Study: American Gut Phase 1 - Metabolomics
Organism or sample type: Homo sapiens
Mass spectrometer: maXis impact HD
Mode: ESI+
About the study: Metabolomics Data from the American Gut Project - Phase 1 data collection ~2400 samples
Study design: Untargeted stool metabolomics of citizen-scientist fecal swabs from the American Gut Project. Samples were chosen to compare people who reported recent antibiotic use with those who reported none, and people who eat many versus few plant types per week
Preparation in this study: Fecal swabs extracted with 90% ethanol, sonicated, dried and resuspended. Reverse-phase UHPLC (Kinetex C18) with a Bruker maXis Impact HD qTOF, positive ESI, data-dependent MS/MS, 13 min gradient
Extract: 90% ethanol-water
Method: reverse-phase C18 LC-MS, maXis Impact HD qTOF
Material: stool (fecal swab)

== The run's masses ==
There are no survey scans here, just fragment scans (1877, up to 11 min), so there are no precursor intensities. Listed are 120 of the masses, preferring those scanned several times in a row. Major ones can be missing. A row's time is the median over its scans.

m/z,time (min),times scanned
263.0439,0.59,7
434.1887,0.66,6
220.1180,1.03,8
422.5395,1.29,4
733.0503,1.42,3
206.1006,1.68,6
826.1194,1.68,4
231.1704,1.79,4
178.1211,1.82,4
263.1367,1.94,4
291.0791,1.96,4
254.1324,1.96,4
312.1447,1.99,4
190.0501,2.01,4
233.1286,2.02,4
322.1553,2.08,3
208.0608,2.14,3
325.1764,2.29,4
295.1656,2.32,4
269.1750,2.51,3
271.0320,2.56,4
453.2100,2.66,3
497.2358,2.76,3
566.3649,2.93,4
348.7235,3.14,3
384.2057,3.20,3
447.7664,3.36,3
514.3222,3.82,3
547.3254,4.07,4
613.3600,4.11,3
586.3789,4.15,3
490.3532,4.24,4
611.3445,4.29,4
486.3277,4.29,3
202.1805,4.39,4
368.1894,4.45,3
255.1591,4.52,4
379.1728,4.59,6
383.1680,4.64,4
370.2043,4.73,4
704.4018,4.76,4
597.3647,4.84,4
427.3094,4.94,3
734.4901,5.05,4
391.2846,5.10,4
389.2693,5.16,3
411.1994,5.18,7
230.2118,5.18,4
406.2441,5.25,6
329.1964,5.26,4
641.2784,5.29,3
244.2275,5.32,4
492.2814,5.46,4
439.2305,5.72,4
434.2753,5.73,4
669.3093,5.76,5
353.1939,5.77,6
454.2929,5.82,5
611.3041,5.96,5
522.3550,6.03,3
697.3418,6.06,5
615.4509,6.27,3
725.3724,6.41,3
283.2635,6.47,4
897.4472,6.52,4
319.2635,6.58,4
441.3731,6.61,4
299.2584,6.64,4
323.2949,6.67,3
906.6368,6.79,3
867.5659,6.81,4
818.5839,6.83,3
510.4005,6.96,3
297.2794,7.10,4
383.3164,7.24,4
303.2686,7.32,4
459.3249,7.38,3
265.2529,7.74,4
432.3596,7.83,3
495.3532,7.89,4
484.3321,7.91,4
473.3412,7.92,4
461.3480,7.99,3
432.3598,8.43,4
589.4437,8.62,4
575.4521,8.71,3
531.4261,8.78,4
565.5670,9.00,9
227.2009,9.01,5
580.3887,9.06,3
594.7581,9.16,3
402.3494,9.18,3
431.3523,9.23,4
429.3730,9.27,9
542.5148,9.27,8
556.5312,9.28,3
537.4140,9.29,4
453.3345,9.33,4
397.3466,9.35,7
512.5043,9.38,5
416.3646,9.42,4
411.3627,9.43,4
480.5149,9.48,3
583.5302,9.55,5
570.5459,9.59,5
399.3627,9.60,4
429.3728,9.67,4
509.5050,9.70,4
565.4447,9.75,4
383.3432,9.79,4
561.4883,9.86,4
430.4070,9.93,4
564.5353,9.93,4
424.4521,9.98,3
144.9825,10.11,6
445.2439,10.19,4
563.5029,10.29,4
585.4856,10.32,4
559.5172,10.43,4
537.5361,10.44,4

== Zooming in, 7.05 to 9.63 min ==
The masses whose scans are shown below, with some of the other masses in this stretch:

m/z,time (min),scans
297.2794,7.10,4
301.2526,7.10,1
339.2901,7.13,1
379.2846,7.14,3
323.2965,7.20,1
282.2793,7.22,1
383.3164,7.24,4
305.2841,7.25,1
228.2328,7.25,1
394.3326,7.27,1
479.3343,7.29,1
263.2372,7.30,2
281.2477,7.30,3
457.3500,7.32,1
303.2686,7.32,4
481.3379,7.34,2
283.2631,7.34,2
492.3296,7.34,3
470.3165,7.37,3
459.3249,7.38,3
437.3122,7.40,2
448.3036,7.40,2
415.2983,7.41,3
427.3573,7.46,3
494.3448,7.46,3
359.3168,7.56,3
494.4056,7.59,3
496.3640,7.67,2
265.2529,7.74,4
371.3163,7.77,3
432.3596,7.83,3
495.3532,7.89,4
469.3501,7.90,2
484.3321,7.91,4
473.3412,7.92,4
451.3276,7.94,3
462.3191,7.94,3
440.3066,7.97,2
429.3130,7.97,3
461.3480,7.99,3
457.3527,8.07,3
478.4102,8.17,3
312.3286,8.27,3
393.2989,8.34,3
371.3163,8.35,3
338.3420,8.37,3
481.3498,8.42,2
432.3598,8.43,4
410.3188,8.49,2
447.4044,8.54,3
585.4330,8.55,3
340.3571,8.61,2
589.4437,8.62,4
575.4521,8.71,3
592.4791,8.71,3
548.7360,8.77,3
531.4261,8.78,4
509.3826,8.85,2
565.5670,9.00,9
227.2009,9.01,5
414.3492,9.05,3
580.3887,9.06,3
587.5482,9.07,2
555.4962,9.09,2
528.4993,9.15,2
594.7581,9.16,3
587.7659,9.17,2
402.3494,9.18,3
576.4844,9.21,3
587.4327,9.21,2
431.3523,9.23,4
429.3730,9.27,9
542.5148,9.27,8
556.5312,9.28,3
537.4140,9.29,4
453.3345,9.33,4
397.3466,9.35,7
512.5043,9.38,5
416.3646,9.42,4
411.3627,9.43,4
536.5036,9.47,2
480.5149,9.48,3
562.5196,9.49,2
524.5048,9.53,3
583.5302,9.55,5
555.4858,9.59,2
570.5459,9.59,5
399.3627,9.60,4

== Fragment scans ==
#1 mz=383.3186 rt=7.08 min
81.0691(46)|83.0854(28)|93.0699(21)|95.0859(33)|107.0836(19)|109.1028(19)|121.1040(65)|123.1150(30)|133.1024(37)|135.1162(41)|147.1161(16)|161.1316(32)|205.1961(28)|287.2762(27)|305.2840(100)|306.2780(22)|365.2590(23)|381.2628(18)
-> By mass alone: 161.1316 C12H17+, 147.1161 C11H15+, 135.1162 C10H15+, 95.0859 C7H11+, 93.0699 C7H9+, 83.0854 C6H11+, 81.0691 C6H9+.

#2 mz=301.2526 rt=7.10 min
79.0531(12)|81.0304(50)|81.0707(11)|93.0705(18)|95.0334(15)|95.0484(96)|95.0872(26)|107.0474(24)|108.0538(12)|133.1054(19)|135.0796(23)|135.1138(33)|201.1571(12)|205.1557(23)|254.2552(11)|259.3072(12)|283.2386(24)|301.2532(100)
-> The ion is C21H33O+.

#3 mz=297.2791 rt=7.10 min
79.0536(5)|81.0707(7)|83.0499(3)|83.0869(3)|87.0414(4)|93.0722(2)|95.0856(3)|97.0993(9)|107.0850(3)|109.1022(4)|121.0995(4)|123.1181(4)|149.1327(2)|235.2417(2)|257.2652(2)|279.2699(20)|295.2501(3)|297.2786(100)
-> Likely formula C19H36O2 ([M+H]+, ion C19H37O2+).

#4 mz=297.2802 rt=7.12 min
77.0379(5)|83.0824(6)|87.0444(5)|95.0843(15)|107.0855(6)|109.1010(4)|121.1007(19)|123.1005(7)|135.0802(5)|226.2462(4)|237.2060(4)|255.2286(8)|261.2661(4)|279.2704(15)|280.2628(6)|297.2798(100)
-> Likely formula C19H36O2 ([M+H]+, ion C19H37O2+).

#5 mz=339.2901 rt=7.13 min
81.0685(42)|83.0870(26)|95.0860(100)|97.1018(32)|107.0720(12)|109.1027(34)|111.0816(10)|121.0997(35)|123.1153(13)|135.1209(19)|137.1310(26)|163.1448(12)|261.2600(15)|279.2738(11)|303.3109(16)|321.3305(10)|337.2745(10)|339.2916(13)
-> The ion is C21H39O3+.

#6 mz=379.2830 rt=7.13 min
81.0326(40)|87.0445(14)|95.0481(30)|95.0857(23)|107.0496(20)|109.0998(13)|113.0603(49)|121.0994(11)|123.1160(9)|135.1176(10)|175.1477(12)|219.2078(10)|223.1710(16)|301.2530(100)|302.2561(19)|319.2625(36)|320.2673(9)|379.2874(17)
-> Likely formula C23H38O4 ([M+H]+, ion C23H39O4+).
Chance of each structure for C23H38O4 [M+H]+:
- 0.51 Persenone A, CCCCCC=CCC=CCCCCCC=CC(=O)CC(O)COC(C)=O
- 0.49 other
Peak assignments:
- 81.0326 = C5H5O+
- 87.0445 = C4H7O2+
- 95.0481 = C6H7O+
- 95.0857 = C7H11+
- 107.0496 = C7H7O+
- 113.0603 = C6H9O2+
- 123.1160 = C9H15+
- 175.1477 = C13H19+
- 301.2530 = C21H33O+
- 319.2625 = C21H35O2+

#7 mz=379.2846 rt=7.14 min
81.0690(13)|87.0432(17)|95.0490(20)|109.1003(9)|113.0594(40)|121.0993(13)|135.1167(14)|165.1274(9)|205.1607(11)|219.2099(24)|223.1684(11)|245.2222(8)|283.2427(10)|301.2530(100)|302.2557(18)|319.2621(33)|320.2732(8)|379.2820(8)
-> [M+H]+ of C23H38O4; a weak lead is Persenone A, CCCCCC=CCC=CCCCCCC=CC(=O)CC(O)COC(C)=O or something close to it.
Peak assignments:
- 81.0690 = C6H9+
- 87.0432 = C4H7O2+
- 95.0490 = C6H7O+
- 109.1003 = C8H13+
- 113.0594 = C6H9O2+
- 135.1167 = C10H15+
- 165.1274 = C11H17O+
- 219.2099 = C16H27+
- 223.1684 = C14H23O2+
- 283.2427 = C21H31+
- 301.2530 = C21H33O+
- 319.2621 = C21H35O2+
- 379.2820 = precursor

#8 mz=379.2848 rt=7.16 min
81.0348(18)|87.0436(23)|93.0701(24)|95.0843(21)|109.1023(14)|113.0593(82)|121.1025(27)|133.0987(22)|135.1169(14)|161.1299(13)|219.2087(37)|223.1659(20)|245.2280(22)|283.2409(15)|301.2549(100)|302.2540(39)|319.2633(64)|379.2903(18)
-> The ion is C23H39O4+. A better scan would help confirm this.

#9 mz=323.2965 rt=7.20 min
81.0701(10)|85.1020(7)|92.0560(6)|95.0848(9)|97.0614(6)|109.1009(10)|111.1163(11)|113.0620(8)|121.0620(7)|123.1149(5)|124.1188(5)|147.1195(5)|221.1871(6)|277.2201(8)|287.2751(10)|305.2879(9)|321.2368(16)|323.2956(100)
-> The ion is C21H39O2+. A better scan would help confirm this.

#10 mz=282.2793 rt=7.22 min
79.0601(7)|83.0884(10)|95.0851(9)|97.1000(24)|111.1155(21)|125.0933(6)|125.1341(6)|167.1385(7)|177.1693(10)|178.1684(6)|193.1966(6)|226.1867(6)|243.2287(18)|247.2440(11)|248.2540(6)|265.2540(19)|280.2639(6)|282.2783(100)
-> The ion is C18H36NO+.

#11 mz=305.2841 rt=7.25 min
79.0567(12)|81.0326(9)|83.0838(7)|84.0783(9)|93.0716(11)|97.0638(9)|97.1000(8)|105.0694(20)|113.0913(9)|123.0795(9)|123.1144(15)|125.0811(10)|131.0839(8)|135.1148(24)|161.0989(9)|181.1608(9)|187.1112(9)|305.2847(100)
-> Best ion formula, uncertain: C21H37O+.

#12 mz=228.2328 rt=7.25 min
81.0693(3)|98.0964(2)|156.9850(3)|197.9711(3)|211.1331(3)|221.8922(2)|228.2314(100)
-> Best ion formula, uncertain: C14H30NO+. A better scan would help confirm this.

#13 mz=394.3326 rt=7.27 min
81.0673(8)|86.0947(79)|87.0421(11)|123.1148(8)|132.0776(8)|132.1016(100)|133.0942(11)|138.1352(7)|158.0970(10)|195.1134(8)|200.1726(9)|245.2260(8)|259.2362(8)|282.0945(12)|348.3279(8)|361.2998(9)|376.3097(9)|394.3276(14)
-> Tentatively the lipid FA 18:2 amide of leucine (C24H43NO3, [M+H]+).

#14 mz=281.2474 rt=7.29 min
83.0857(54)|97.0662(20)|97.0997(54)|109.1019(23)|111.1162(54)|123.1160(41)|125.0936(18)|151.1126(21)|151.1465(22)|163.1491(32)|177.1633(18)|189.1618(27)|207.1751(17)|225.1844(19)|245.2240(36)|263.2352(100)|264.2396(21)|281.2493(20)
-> The ion is C18H33O2+. A better scan would help confirm this.

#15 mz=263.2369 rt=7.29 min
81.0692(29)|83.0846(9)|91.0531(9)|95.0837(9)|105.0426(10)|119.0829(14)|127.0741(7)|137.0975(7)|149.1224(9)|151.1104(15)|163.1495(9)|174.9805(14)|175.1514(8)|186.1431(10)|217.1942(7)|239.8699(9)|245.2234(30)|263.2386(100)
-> Neutral losses: C2H6O to 217.1942. By mass alone: 83.0846 C6H11+, 81.0692 C6H9+.

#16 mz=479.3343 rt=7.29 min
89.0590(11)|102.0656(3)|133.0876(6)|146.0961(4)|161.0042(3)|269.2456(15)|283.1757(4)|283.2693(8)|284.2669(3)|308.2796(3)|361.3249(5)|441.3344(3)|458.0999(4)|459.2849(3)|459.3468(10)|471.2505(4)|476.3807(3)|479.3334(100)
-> Best ion formula, uncertain: C28H47O6+. A better scan would help confirm this.

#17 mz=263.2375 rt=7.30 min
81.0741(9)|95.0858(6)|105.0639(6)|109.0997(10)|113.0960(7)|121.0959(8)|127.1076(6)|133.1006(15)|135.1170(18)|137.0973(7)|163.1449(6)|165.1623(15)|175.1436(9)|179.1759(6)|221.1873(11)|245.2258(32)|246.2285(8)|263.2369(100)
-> The ion is C18H31O+.

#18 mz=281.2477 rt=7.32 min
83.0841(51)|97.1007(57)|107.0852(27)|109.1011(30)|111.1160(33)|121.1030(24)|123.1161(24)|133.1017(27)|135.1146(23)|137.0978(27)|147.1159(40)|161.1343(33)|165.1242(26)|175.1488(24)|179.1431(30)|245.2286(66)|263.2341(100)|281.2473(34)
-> The ion is C18H33O2+. A better scan would help confirm this.

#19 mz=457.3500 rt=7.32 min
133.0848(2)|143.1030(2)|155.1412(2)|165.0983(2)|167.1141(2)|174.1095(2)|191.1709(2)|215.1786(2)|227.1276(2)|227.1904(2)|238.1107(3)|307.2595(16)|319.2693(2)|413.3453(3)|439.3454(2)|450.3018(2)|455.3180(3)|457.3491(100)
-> Best ion formula, uncertain: C26H49O6+. A better scan would help confirm this.

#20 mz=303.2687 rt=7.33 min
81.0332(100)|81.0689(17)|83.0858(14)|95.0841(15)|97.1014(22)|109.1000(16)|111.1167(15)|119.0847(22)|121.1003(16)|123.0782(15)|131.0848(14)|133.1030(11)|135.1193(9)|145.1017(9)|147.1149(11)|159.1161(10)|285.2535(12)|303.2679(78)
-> Best ion formula, uncertain: C21H35O+.
Chance of each structure for C21H34O [M+H]+:
- 0.26 2-[(8Z,11Z)-heptadeca-8,11-dienyl]furan, CCCCCC=CCC=CCCCCCCCc1ccco1
- 0.08 3-[(3E,7E)-4,8-dimethylpentadeca-3,7-dienyl]furan, CCCCCCCC(C)=CCCC(C)=CCCc1ccoc1
- 0.66 other
Peak assignments:
- 81.0332 = C5H5O+
- 81.0689 = C6H9+
- 83.0858 = C6H11+
- 97.1014 = C7H13+
- 109.1000 = C8H13+
- 111.1167 = C8H15+
- 119.0847 = C9H11+
- 121.1003 = C9H13+
- 131.0848 = C10H11+
- 145.1017 = C11H13+
- 159.1161 = C12H15+
- 303.2679 = precursor

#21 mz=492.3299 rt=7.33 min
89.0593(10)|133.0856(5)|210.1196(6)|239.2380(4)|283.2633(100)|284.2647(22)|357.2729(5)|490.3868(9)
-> Best ion formula, uncertain: C28H46NO6+. A better scan would help confirm this.
Peak assignments:
- 239.2380 = C16H31O+
- 283.2633 = C18H35O2+

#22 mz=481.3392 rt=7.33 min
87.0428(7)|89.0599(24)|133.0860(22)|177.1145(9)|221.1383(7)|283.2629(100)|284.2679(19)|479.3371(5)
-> By mass alone: 133.0860 C6H13O3+, 89.0599 C4H9O2+. Often a marker: 133.0860 (polyethylene glycol unit), 89.0599 (polyethylene glycol unit); isomers are possible.

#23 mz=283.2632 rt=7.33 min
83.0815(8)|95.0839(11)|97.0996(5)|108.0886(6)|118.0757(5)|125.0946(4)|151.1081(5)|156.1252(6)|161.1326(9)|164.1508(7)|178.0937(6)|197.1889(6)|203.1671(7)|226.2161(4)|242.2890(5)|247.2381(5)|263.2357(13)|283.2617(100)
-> Likely formula C18H34O2 ([M+H]+, ion C18H35O2+).

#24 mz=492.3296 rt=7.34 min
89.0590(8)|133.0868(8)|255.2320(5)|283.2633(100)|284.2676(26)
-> Best ion formula, uncertain: C28H46NO6+. A better scan would help confirm this.
Peak assignments:
- 255.2320 = C16H31O2+
- 283.2633 = C18H35O2+

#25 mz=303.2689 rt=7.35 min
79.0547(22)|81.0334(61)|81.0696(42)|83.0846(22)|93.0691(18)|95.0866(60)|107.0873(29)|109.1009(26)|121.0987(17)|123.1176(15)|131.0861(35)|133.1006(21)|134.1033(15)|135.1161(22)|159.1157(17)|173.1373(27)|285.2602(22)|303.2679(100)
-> By mass alone: 159.1157 C12H15+, 135.1161 C10H15+, 133.1006 C10H13+, 131.0861 C10H11+, 123.1176 C9H15+, 109.1009 C8H13+, 93.0691 C7H9+, 83.0846 C6H11+, 81.0696 C6H9+, 79.0547 C6H7+.

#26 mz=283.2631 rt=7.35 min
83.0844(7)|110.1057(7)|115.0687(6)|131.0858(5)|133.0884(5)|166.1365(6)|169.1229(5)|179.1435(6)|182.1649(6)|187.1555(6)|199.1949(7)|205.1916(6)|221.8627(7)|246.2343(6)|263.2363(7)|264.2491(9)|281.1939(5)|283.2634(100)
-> Best ion formula, uncertain: C18H35O2+.

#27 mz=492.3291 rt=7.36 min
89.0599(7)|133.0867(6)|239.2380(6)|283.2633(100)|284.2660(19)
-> Best ion formula, uncertain: C28H46NO6+. A better scan would help confirm this.
Peak assignments:
- 283.2633 = C18H35O2+

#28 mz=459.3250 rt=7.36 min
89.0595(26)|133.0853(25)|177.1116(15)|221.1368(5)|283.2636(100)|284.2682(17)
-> Best ion formula, uncertain: C30H44NaO2+. Another ion of the same compound would help confirm this.
Peak assignments:
- 283.2636 = C18H35O2+

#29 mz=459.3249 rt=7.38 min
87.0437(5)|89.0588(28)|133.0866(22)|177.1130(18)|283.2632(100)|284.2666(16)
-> By mass alone: 133.0866 C6H13O3+, 89.0588 C4H9O2+, 87.0437 C4H7O2+. Often a marker: 133.0866 (polyethylene glycol unit), 89.0588 (polyethylene glycol unit); isomers are possible.

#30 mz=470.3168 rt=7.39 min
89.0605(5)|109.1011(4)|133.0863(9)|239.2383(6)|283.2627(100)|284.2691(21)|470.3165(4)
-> By mass alone: 133.0863 C6H13O3+, 89.0605 C4H9O2+.

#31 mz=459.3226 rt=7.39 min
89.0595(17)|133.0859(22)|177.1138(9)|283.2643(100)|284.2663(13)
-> By mass alone: 133.0859 C6H13O3+, 89.0595 C4H9O2+. Often a marker: 133.0859 (polyethylene glycol unit), 89.0595 (polyethylene glycol unit); isomers are possible.

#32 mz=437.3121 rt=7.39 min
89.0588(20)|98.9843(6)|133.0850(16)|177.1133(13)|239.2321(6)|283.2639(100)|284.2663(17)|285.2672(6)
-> Best ion formula, uncertain: C22H45O8+. A better scan would help confirm this.
Peak assignments:
- 89.0588 = C4H9O2+
- 133.0850 = C6H13O3+
- 283.2639 = C18H35O2+

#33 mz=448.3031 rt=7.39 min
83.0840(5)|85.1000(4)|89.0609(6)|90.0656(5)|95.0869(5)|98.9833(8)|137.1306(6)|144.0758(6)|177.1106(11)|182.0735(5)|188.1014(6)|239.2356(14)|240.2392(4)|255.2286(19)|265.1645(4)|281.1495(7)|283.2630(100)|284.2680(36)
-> Best ion formula, uncertain: C26H42NO5+. A better scan would help confirm this.
Peak assignments:
- 85.1000 = C6H13+
- 239.2356 = C16H31O+
- 283.2630 = C18H35O2+

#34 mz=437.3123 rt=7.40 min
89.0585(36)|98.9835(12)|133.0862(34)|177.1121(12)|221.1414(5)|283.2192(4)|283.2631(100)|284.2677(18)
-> Best ion formula, uncertain: C22H45O8+. A better scan would help confirm this.
Peak assignments:
- 133.0862 = C6H13O3+
- 177.1121 = C8H17O4+
- 283.2631 = C18H35O2+

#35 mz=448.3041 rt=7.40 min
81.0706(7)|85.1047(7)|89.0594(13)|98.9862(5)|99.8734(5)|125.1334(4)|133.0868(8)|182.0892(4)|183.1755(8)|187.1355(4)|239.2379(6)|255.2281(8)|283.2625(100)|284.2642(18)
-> The ion is C26H42NO5+. A better scan would help confirm this.
Peak assignments:
- 81.0706 = C6H9+
- 239.2379 = C16H31O+
- 283.2625 = C18H35O2+

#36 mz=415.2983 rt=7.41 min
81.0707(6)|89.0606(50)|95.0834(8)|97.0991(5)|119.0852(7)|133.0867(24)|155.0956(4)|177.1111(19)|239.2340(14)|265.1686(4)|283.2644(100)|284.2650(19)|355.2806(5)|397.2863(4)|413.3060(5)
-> By mass alone: 133.0867 C6H13O3+, 119.0852 C9H11+. Often a marker: 133.0867 (polyethylene glycol unit); isomers are possible.

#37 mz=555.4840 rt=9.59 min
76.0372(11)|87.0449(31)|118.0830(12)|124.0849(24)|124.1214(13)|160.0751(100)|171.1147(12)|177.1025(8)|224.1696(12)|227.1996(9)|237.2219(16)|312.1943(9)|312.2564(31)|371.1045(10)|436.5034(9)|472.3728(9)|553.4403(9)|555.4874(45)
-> Best ion formula, uncertain: C33H64NO5+. The selected precursor is its M+1 isotope peak.

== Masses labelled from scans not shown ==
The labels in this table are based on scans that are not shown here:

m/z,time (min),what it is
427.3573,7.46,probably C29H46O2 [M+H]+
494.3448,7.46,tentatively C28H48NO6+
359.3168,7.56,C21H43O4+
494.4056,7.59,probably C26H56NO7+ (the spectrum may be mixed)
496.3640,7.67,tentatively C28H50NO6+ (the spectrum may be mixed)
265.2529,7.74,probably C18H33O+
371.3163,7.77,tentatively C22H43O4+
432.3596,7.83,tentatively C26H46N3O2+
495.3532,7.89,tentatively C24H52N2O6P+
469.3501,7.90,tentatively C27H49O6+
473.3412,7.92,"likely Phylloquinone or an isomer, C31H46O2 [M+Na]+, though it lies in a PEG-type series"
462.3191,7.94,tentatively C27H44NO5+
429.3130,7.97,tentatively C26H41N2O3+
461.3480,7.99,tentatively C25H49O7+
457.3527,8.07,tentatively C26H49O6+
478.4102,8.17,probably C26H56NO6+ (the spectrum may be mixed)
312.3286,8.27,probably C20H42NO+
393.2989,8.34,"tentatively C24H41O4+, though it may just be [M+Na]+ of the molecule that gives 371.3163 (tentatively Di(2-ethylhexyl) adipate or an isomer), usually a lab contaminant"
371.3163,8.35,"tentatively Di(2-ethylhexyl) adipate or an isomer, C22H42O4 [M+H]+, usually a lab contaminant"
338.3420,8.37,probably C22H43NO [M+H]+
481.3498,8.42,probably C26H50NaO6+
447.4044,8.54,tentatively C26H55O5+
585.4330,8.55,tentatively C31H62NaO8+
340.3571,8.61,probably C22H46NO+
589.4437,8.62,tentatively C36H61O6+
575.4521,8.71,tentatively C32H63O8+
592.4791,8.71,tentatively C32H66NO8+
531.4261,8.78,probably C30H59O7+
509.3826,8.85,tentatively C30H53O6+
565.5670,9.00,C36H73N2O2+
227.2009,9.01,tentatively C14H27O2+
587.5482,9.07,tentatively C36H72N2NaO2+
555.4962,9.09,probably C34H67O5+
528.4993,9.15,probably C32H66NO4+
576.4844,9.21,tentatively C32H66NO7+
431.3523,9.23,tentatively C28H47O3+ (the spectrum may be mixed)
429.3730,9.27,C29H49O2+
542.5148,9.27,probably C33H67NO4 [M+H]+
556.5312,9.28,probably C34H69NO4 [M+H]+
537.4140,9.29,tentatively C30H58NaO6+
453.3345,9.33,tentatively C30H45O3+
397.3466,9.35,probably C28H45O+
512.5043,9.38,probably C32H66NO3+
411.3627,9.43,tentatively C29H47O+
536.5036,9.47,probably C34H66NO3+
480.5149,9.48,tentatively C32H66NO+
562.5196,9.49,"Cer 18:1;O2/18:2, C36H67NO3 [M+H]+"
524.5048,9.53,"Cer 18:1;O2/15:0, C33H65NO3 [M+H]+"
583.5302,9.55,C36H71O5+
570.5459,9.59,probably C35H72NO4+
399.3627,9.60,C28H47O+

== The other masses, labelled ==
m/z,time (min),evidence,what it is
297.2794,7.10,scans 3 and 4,probably C19H36O2 [M+H]+
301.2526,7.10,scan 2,probably C21H33O+
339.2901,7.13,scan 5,probably C21H39O3+
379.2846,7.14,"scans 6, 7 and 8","tentatively Persenone A or an isomer, C23H38O4 [M+H]+"
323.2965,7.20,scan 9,probably C21H39O2+
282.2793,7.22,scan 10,probably C18H36NO+
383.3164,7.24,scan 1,not assigned
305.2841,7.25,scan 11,tentatively C21H37O+
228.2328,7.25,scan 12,tentatively C14H30NO+
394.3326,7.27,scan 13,"tentatively FA 18:2 amide of leucine, C24H43NO3 [M+H]+"
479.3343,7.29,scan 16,tentatively C28H47O6+
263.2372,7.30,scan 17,probably C18H31O+
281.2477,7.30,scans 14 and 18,probably C18H33O2+
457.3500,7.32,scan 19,tentatively C26H49O6+
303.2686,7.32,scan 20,tentatively C21H35O+
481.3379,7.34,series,"likely a PEG-type polymer or detergent, in a series 44.026 Da apart in neutral mass"
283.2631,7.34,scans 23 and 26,probably C18H34O2 [M+H]+
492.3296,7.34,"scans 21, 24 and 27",tentatively C28H46NO6+
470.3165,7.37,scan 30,not assigned
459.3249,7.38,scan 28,"tentatively C30H44NaO2+, in a PEG-type series, so probably a contaminant"
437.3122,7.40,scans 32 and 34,"tentatively C22H45O8+, in a PEG-type series, so probably a contaminant"
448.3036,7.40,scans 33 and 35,tentatively C26H42NO5+
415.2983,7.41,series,"likely a PEG-type polymer or detergent, in a series 44.026 Da apart in neutral mass"
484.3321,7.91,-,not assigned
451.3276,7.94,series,"likely a PEG-type polymer or detergent, in a series 44.026 Da apart in neutral mass"
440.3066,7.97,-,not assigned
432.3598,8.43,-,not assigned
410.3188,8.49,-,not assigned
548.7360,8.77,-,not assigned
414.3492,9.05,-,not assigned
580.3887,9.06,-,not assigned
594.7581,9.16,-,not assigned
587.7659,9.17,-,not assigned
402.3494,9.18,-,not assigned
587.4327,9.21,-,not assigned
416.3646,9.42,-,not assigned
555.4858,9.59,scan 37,perhaps an isotope peak of C33H64NO5+